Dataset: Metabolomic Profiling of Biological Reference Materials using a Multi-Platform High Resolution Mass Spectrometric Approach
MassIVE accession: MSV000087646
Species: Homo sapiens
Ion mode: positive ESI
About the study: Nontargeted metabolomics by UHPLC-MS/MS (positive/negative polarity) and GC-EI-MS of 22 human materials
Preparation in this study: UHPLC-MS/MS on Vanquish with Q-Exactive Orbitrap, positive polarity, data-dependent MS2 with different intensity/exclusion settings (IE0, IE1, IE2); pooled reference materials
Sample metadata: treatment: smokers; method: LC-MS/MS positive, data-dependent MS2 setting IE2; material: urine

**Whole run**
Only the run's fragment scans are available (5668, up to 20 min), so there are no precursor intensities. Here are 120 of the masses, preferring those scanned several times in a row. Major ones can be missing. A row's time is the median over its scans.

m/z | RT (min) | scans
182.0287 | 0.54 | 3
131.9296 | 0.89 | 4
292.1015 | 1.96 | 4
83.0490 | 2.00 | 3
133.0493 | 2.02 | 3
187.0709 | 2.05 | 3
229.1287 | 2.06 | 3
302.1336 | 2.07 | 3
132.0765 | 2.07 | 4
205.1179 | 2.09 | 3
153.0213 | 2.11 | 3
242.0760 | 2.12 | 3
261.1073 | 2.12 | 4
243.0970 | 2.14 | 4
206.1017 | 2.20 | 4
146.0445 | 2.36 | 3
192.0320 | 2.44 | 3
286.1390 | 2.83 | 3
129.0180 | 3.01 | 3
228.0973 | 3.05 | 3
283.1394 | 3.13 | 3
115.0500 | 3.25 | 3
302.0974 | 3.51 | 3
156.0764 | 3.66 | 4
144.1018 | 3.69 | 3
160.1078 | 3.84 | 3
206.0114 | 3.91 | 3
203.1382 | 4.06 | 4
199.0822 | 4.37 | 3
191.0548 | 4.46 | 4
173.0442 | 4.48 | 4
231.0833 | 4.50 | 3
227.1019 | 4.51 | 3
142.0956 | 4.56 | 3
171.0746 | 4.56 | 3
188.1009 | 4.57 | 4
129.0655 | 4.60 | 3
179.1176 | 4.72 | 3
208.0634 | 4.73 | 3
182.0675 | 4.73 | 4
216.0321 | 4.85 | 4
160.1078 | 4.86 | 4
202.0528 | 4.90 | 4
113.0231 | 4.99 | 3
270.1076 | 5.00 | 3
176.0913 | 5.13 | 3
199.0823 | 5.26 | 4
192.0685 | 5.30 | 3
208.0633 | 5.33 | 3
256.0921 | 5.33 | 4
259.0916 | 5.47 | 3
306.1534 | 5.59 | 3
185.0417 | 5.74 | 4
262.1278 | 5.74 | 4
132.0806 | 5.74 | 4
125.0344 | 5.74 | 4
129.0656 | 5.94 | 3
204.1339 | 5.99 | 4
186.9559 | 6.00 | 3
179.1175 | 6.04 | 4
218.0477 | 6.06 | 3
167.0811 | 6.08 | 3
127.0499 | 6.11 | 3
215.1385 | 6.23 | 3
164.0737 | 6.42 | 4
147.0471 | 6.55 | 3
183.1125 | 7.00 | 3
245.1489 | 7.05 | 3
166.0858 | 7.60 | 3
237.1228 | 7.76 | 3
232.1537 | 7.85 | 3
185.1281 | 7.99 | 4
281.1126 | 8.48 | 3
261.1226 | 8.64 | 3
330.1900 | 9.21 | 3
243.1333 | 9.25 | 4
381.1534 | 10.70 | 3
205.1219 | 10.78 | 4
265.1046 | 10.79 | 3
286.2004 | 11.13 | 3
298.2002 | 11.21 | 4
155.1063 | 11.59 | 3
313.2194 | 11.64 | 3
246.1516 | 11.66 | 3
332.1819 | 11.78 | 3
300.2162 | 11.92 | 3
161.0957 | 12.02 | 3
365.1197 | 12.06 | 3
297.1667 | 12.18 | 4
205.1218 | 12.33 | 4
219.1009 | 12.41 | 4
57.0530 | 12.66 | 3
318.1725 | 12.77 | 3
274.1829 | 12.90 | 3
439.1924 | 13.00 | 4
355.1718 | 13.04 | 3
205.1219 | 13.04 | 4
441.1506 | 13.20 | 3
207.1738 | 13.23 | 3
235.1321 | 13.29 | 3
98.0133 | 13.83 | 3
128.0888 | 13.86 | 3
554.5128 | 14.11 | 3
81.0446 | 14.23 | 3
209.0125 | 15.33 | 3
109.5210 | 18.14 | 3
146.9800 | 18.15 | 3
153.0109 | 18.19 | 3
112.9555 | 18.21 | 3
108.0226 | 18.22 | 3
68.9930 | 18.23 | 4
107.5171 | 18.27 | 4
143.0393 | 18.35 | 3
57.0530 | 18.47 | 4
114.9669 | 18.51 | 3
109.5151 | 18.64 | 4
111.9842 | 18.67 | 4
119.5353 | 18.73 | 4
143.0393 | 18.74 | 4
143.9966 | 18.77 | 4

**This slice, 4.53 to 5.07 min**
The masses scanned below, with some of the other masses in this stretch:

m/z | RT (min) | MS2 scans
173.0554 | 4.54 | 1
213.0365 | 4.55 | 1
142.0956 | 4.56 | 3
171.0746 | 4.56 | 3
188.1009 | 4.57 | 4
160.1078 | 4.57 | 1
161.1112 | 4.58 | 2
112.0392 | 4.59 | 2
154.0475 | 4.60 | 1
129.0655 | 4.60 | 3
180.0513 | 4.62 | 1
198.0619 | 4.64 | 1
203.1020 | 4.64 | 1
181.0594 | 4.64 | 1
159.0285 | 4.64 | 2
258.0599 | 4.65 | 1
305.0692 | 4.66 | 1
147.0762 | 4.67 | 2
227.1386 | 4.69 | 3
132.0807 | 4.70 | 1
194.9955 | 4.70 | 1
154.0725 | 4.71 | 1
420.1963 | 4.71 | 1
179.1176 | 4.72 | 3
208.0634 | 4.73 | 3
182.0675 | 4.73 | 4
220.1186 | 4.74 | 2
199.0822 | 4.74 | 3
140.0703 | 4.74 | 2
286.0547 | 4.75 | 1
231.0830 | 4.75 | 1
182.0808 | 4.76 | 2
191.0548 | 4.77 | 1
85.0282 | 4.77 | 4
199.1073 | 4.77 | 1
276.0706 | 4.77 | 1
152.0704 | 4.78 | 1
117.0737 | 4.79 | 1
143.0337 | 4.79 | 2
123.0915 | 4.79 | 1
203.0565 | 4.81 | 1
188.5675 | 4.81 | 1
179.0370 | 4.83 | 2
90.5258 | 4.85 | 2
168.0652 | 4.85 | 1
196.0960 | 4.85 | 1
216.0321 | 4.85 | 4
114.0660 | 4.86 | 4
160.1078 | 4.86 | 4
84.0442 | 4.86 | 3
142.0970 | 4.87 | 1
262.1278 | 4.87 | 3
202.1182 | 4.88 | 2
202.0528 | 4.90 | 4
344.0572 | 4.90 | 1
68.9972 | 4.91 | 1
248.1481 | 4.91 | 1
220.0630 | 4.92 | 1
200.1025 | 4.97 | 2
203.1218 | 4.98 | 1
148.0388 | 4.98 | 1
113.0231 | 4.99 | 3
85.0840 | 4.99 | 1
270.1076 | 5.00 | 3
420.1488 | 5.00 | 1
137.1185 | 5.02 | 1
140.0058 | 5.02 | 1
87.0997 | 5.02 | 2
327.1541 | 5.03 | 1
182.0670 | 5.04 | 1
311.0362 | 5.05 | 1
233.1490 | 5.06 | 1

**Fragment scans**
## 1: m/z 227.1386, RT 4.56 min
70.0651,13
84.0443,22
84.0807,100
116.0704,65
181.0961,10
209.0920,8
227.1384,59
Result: C11H19N2O3+; most likely C11H18N2O3 as [M+H]+. No structure assigned.
Chance of each structure for C11H18N2O3 [M+H]+:
  45% 1-(piperidine-2-carbonyl)pyrrolidine-2-carboxylic acid, O=C(O)C1CCCN1C(=O)C1CCCCN1
  4% CC1CCNC1C(=O)N1CCCC1C(=O)O
  51% other
Peak assignments:
  70.0651 C4H8N+
  84.0443 C4H6NO+
  84.0807 C5H10N+
  116.0704 C5H10NO2+
  181.0961 C9H13N2O2+ (C2H6O lost)
  227.1384 precursor

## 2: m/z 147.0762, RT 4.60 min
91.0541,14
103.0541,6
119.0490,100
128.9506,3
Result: Ion formula C5H11N2O3+; adduct and structure open. Some main peaks are unassigned, so the spectrum may be mixed.

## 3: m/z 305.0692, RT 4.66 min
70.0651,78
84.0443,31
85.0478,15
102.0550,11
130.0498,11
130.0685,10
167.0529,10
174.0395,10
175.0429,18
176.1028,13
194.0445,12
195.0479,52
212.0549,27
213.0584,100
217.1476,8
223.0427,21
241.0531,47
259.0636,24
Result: Neutral losses: CH2O2 to 259.0636, CH2O2 + H2O to 241.0531. Fragments with one fitting formula: 102.0550 C4H8NO2+, 84.0443 C4H6NO+, 70.0651 C4H8N+. No confident formula. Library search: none.

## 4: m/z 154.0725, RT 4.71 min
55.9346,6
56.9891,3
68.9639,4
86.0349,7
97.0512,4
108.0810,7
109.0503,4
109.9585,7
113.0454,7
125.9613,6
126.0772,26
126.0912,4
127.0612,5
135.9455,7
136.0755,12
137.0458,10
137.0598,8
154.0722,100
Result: C5H8N5O+; most likely C5H7N5O as [M+H]+. No structure assigned.
Chance of each structure for C5H7N5O [M+H]+:
  10% 2,4-diamino-5-(methylideneamino)-1H-pyrimidin-6-one, C=Nc1c(N)nc(N)[nH]c1=O
  3% 2-amino-1,7,8,9-tetrahydropurin-6-one, Nc1nc2c(c(=O)[nH]1)NCN2
  87% other
Peak assignments:
  109.0503 C4H5N4+ (CH3NO lost)
  127.0612 C4H7N4O+ (HCN lost)
  137.0458 C5H5N4O+ (NH3 lost)
  154.0722 precursor

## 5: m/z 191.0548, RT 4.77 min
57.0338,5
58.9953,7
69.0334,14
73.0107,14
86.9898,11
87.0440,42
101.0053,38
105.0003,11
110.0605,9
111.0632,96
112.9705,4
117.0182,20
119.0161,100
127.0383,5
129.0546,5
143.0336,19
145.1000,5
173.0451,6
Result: Ion formula probably C7H11O6+. Some main peaks are unassigned, so the spectrum may be mixed.

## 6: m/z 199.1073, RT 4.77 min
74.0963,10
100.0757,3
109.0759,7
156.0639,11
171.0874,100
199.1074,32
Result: Ion formula probably C9H15N2O3+. Another ion of the same compound would help confirm this.

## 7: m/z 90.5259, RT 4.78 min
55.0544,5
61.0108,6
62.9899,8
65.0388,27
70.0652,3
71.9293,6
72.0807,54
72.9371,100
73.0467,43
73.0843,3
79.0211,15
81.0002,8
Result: No confident formula. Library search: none.

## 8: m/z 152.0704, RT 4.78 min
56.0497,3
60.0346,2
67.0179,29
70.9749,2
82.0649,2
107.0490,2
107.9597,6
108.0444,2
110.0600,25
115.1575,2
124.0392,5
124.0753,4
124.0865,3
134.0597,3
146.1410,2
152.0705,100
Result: Ion formula C8H10NO2+; adduct and structure open.
Peak assignments:
  56.0497 C3H6N+ (C5H4O2 lost)
  67.0179 C4H3O+ (C4H7NO lost)
  82.0649 C5H8N+ (C3H2O2 lost)
  107.0490 C7H7O+ (CH3NO lost)
  108.0444 C6H6NO+ (C2H4O lost)
  110.0600 C6H8NO+ (C2H2O lost)
  124.0392 C6H6NO2+ (C2H4 lost)
  124.0753 C7H10NO+ (CO lost)
  134.0597 C8H8NO+ (H2O lost)
  152.0705 precursor

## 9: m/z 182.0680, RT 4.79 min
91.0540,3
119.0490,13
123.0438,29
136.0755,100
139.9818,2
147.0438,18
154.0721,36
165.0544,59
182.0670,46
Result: Neutral losses: CO to 154.0721. Fragments with one fitting formula: 136.0755 C8H10NO+, 123.0438 C7H7O2+. No confident formula. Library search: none.

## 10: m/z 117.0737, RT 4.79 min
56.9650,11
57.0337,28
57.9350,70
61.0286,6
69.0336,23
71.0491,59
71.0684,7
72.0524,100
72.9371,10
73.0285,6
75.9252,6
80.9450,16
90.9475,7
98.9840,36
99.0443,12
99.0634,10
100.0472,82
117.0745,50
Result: Ion formula C5H10NO2+; adduct and structure open. What was isolated is the M+1 isotope of that ion.

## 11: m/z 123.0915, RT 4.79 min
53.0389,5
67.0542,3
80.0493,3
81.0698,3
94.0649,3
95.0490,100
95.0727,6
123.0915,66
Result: Ion formula C7H11N2+; adduct and structure open. A better scan would help confirm this.

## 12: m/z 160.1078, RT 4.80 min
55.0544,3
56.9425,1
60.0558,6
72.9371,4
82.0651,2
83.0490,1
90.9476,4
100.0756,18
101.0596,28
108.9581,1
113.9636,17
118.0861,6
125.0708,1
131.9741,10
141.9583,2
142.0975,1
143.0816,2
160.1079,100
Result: C6H14N3O2+; most likely C6H13N3O2 as [M+H]+. No structure assigned.
Chance of each structure for C6H13N3O2 [M+H]+:
  49% delta-guanidinovaleric acid, N=C(N)NCCCCC(=O)O
  51% other
Peak assignments:
  55.0544 C4H7+
  82.0651 C5H8N+ (CH6N2O2 lost)
  83.0490 C5H7O+ (CH7N3O lost)
  100.0756 C5H10NO+ (CH4N2O lost)
  101.0596 C5H9O2+ (CH5N3 lost)
  118.0861 C5H12NO2+ (CH2N2 lost)
  125.0708 C6H9N2O+ (H2O + NH3 lost)
  143.0816 C6H11N2O2+ (NH3 lost)
  160.1079 precursor

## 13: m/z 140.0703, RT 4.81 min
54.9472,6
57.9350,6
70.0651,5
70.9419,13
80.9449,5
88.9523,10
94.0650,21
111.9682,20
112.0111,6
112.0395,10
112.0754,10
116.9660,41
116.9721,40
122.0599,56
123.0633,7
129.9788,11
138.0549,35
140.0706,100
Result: Ion formula C7H10NO2+; adduct and structure open.

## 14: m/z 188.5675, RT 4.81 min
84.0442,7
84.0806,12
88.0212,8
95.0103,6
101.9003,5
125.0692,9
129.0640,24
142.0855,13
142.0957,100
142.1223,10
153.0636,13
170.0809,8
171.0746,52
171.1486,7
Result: No confident formula. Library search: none.

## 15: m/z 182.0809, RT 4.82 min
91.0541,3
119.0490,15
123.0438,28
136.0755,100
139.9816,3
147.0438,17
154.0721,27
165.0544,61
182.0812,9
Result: Neutral formula C9H11NO3 ([M+H]+); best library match Tyrosine, SMILES NC(Cc1ccc(O)cc1)C(=O)O.
Peak assignments:
  91.0541 C7H7+ (C2H5NO3 lost)
  119.0490 C8H7O+ (CH5NO2 lost)
  123.0438 C7H7O2+ (C2H5NO lost)
  136.0755 C8H10NO+ (CH2O2 lost)
  147.0438 C9H7O2+ (H2O + NH3 lost)
  165.0544 C9H9O3+ (NH3 lost)
  182.0812 precursor

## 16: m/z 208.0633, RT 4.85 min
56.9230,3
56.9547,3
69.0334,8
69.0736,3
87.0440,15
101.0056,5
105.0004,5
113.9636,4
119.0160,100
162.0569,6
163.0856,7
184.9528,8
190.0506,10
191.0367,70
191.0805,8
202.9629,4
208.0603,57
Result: Neutral losses: NH3 to 191.0367. Ranked ion formulas (unconfirmed): C7H14NO4S+, score 0.93. Top candidate: [M+H]+ of C7H13NO4S. Assuming C7H14NO4S+: assigned ions: 191.0367 C7H11O4S+, 119.0160 C4H7O2S+, 113.9636 C3NO2S+, 105.0004 C3H5O2S+, 101.0056 C4H5OS+, 87.0440 C4H7O2+, 69.0334 C4H5O+. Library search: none.

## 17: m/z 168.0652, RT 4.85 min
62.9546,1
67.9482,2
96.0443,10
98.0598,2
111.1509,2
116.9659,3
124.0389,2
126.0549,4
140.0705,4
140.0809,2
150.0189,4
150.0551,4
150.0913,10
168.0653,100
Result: C8H10NO3+; most likely C8H9NO3 as [M+H]+. No structure assigned.
Peak assignments:
  96.0443 C5H6NO+ (C3H4O2 lost)
  98.0598 C5H8NO+ (C3H2O2 lost)
  124.0389 C6H6NO2+ (C2H4O lost)
  126.0549 C6H8NO2+ (C2H2O lost)
  140.0705 C7H10NO2+ (CO lost)
  150.0551 C8H8NO2+ (H2O lost)
  168.0653 precursor

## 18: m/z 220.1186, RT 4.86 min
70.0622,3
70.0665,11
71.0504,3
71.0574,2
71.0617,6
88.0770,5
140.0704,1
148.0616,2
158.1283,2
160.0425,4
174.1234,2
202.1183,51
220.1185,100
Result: Ion formula probably C10H14N5O+. A better scan would help confirm this.

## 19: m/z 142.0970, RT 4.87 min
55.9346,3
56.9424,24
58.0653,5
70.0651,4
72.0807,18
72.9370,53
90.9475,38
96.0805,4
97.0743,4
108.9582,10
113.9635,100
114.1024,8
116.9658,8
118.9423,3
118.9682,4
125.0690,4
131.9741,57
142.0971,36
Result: Appears at about the same time as scan 12, and the two masses fit one molecule, C6H13N3O2, as [M+H]+ there and [M+H-H2O]+ here. Going by this scan only: Likely inorganic or metal-containing ion.

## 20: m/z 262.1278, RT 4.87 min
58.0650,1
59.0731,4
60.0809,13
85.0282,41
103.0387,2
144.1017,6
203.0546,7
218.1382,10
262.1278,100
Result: acylcarnitine; CAR 4:1;O2; C11H19NO6; [M+H]+.
Peak assignments:
  60.0809 C3H10N+
  85.0282 C4H5O2+
  144.1017 C7H14NO2+
  203.0546 C8H11O6+ (C3H9N lost)
  218.1382 C10H20NO4+ (CO2 lost)
  262.1278 precursor

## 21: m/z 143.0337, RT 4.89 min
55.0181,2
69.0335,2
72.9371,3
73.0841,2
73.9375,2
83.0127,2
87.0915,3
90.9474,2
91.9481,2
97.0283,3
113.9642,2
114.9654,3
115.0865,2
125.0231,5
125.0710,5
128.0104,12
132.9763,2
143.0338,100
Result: C6H7O4+; most likely C6H6O4 as [M+H]+. No structure assigned.

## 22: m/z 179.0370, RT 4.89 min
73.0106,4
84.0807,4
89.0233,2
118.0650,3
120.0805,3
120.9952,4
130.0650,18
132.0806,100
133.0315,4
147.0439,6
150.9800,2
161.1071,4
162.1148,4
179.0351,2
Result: Ion formula probably C6H11O4S+. A better scan would help confirm this.

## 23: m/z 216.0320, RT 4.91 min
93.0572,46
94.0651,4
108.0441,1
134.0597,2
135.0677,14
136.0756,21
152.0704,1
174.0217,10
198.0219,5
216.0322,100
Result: Likely 4-acetamidobenzenesulfonic acid, CC(=O)Nc1ccc(S(=O)(=O)O)cc1 (C8H9NO4S, [M+H]+). Likely class: Benzene and substituted derivatives.
Chance of each structure for C8H9NO4S [M+H]+:
  79% 4-acetamidobenzenesulfonic acid, CC(=O)Nc1ccc(S(=O)(=O)O)cc1
  21% other
Peak assignments:
  93.0572 C6H7N+•
  94.0651 C6H8N+
  135.0677 C8H9NO+•
  136.0756 C8H10NO+ (*c1ccc(NC(C)=O)cc1)
  174.0217 C6H8NO3S+ (C2H2O lost)
  198.0219 C8H8NO3S+ (H2O lost)
  216.0322 precursor

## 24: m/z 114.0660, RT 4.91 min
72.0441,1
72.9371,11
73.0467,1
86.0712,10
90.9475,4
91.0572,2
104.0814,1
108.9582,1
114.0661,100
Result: Ion formula C4H8N3O+; adduct and structure open. Possibly formed in the source.

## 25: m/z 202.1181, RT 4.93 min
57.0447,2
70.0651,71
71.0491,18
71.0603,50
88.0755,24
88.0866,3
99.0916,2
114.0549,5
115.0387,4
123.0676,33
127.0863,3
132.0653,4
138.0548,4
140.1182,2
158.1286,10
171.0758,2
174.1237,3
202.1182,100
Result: Ion formula C8H16N3O3+; adduct and structure open.
Peak assignments:
  70.0651 C4H8N+
  71.0491 C4H7O+
  71.0603 C3H7N2+
  88.0755 C4H10NO+
  88.0866 C3H10N3+
  114.0549 C5H8NO2+ (C3H8N2O lost)
  115.0387 C5H7O3+ (C3H9N3 lost)
  123.0676 C7H9NO+•
  127.0863 C6H11N2O+ (C2H5NO2 lost)
  132.0653 C5H10NO3+ (C3H6N2 lost)
  138.0548 C7H8NO2+
  158.1286 C7H16N3O+ (CO2 lost)
  174.1237 C7H16N3O2+ (CO lost)
  202.1182 precursor

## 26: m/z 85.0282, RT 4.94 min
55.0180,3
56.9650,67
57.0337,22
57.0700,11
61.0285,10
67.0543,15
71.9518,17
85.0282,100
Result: C4H5O2+; most likely C4H4O2 as [M+H]+. No structure assigned.

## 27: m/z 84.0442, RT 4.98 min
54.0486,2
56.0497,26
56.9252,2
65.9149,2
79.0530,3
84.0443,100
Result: C4H6NO+; most likely C4H5NO as [M+H]+. No structure assigned.
Peak assignments:
  56.0497 C3H6N+ (CO lost)
  84.0443 precursor

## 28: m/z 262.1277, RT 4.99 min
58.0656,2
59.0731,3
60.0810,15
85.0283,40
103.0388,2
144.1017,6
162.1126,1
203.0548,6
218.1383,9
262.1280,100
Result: [M+H]+ of CAR 4:1;O2, C11H19NO6 (rule-based lipid annotation).
Peak assignments:
  60.0810 C3H10N+
  85.0283 C4H5O2+
  103.0388 C4H7O3+
  144.1017 C7H14NO2+
  203.0548 C8H11O6+ (C3H9N lost)
  218.1383 C10H20NO4+ (CO2 lost)
  262.1280 precursor

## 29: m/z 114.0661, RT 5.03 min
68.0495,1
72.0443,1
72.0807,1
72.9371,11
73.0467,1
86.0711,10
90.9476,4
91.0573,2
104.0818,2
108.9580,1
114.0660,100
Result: Ion formula probably C4H8N3O+. This spectrum alone may not be enough to confirm it.

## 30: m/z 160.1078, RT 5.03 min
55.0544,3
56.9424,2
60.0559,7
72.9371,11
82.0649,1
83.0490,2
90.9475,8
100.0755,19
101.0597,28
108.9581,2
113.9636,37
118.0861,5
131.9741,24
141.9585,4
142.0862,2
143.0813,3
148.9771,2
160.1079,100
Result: C6H14N3O2+; most likely C6H13N3O2 as [M+H]+. No structure assigned.

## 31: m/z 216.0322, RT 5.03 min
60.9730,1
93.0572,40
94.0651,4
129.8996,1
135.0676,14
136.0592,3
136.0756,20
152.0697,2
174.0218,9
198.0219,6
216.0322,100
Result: Ion formula C8H10NO4S+; adduct and structure open.
Peak assignments:
  93.0572 C6H7N+•
  94.0651 C6H8N+
  135.0676 C8H9NO+•
  136.0756 C8H10NO+ (SO3 lost)
  152.0697 C8H10NO2+ (O2S lost)
  174.0218 C6H8NO3S+ (C2H2O lost)
  198.0219 C8H8NO3S+ (H2O lost)
  216.0322 precursor

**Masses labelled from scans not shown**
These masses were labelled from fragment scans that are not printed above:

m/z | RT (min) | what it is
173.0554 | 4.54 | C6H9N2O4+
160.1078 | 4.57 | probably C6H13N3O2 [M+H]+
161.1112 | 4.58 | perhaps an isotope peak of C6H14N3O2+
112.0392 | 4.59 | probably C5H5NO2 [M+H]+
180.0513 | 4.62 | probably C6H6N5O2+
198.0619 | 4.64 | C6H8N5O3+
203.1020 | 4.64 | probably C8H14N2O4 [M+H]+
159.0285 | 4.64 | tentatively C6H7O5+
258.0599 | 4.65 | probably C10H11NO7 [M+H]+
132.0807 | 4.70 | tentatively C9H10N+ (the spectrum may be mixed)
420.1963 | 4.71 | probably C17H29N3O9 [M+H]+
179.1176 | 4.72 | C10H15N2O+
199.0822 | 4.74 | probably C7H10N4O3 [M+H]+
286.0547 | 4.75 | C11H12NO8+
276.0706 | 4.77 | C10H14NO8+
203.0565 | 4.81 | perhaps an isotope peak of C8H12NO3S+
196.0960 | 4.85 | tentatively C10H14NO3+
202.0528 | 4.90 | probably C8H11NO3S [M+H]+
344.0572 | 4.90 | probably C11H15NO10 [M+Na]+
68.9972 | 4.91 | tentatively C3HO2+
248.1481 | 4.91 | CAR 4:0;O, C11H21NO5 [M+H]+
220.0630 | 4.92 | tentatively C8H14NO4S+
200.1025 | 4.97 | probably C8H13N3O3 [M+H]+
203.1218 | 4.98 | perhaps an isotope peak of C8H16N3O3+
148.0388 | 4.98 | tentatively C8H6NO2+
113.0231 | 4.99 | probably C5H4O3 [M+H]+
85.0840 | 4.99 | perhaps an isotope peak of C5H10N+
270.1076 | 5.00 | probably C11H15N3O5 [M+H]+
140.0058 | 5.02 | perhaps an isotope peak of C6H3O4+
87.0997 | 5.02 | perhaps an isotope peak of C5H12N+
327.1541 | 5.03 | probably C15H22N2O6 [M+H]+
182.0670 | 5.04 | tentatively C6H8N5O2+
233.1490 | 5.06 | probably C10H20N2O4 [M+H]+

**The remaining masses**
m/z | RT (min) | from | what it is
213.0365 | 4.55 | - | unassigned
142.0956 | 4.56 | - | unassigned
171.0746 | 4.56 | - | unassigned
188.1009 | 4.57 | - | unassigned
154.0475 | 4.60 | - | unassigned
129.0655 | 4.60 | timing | probably [M+NH4]+ of the molecule that gives 112.0392 (C5H5NO2)
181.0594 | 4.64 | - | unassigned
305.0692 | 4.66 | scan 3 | unassigned
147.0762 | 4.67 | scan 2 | probably C5H11N2O3+ (the spectrum may be mixed)
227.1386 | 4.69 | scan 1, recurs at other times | probably C11H18N2O3 [M+H]+ (perhaps background, or a peak's tail)
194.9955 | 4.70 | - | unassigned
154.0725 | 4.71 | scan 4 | probably C5H7N5O [M+H]+
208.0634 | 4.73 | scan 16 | unassigned
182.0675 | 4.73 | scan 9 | unassigned
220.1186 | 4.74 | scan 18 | tentatively C10H14N5O+
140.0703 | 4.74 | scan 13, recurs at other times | probably C7H10NO2+ (perhaps background, or a peak's tail)
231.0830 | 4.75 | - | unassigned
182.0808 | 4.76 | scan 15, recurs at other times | putatively Tyrosine, C9H11NO3 [M+H]+ (perhaps background, or a peak's tail)
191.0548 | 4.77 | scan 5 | tentatively C7H11O6+ (the spectrum may be mixed)
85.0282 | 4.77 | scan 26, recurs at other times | probably C4H4O2 [M+H]+ (perhaps background, or a peak's tail)
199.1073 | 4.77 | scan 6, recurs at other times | tentatively C9H15N2O3+ (perhaps background, or a peak's tail)
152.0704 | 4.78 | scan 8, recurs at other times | C8H10NO2+ (perhaps background, or a peak's tail)
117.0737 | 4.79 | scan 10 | perhaps an isotope peak of C5H10NO2+
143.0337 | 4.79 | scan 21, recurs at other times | probably C6H6O4 [M+H]+ (perhaps background, or a peak's tail)
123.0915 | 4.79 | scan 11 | probably C7H11N2+
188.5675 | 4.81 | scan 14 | unassigned
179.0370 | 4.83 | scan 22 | tentatively C6H11O4S+
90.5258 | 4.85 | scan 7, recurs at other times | unassigned (perhaps background, or a peak's tail)
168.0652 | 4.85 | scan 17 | probably C8H9NO3 [M+H]+
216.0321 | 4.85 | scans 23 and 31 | likely 4-acetamidobenzenesulfonic acid, C8H9NO4S [M+H]+
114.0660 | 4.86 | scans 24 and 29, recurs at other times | probably C4H8N3O+ (perhaps background, or a peak's tail)
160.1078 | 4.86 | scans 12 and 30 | probably C6H13N3O2 [M+H]+
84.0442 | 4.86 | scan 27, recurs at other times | probably C4H5NO [M+H]+ (perhaps background, or a peak's tail)
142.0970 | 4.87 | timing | probably [M+H-H2O]+ of the molecule that gives 160.1078 (C6H13N3O2)
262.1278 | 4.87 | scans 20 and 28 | CAR 4:1;O2, C11H19NO6 [M+H]+
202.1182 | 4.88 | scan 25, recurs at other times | C8H16N3O3+ (perhaps background, or a peak's tail)
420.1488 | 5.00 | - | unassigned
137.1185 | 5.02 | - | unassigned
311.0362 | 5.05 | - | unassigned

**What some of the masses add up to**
- At 4.59 min, 2 masses probably come from one molecule, C5H5NO2: 112.0392 [M+H]+ and 129.0655 [M+NH4]+.
- At 4.86 min, 2 masses probably come from one molecule, C6H13N3O2: 160.1078 [M+H]+ and 142.0970 [M+H-H2O]+.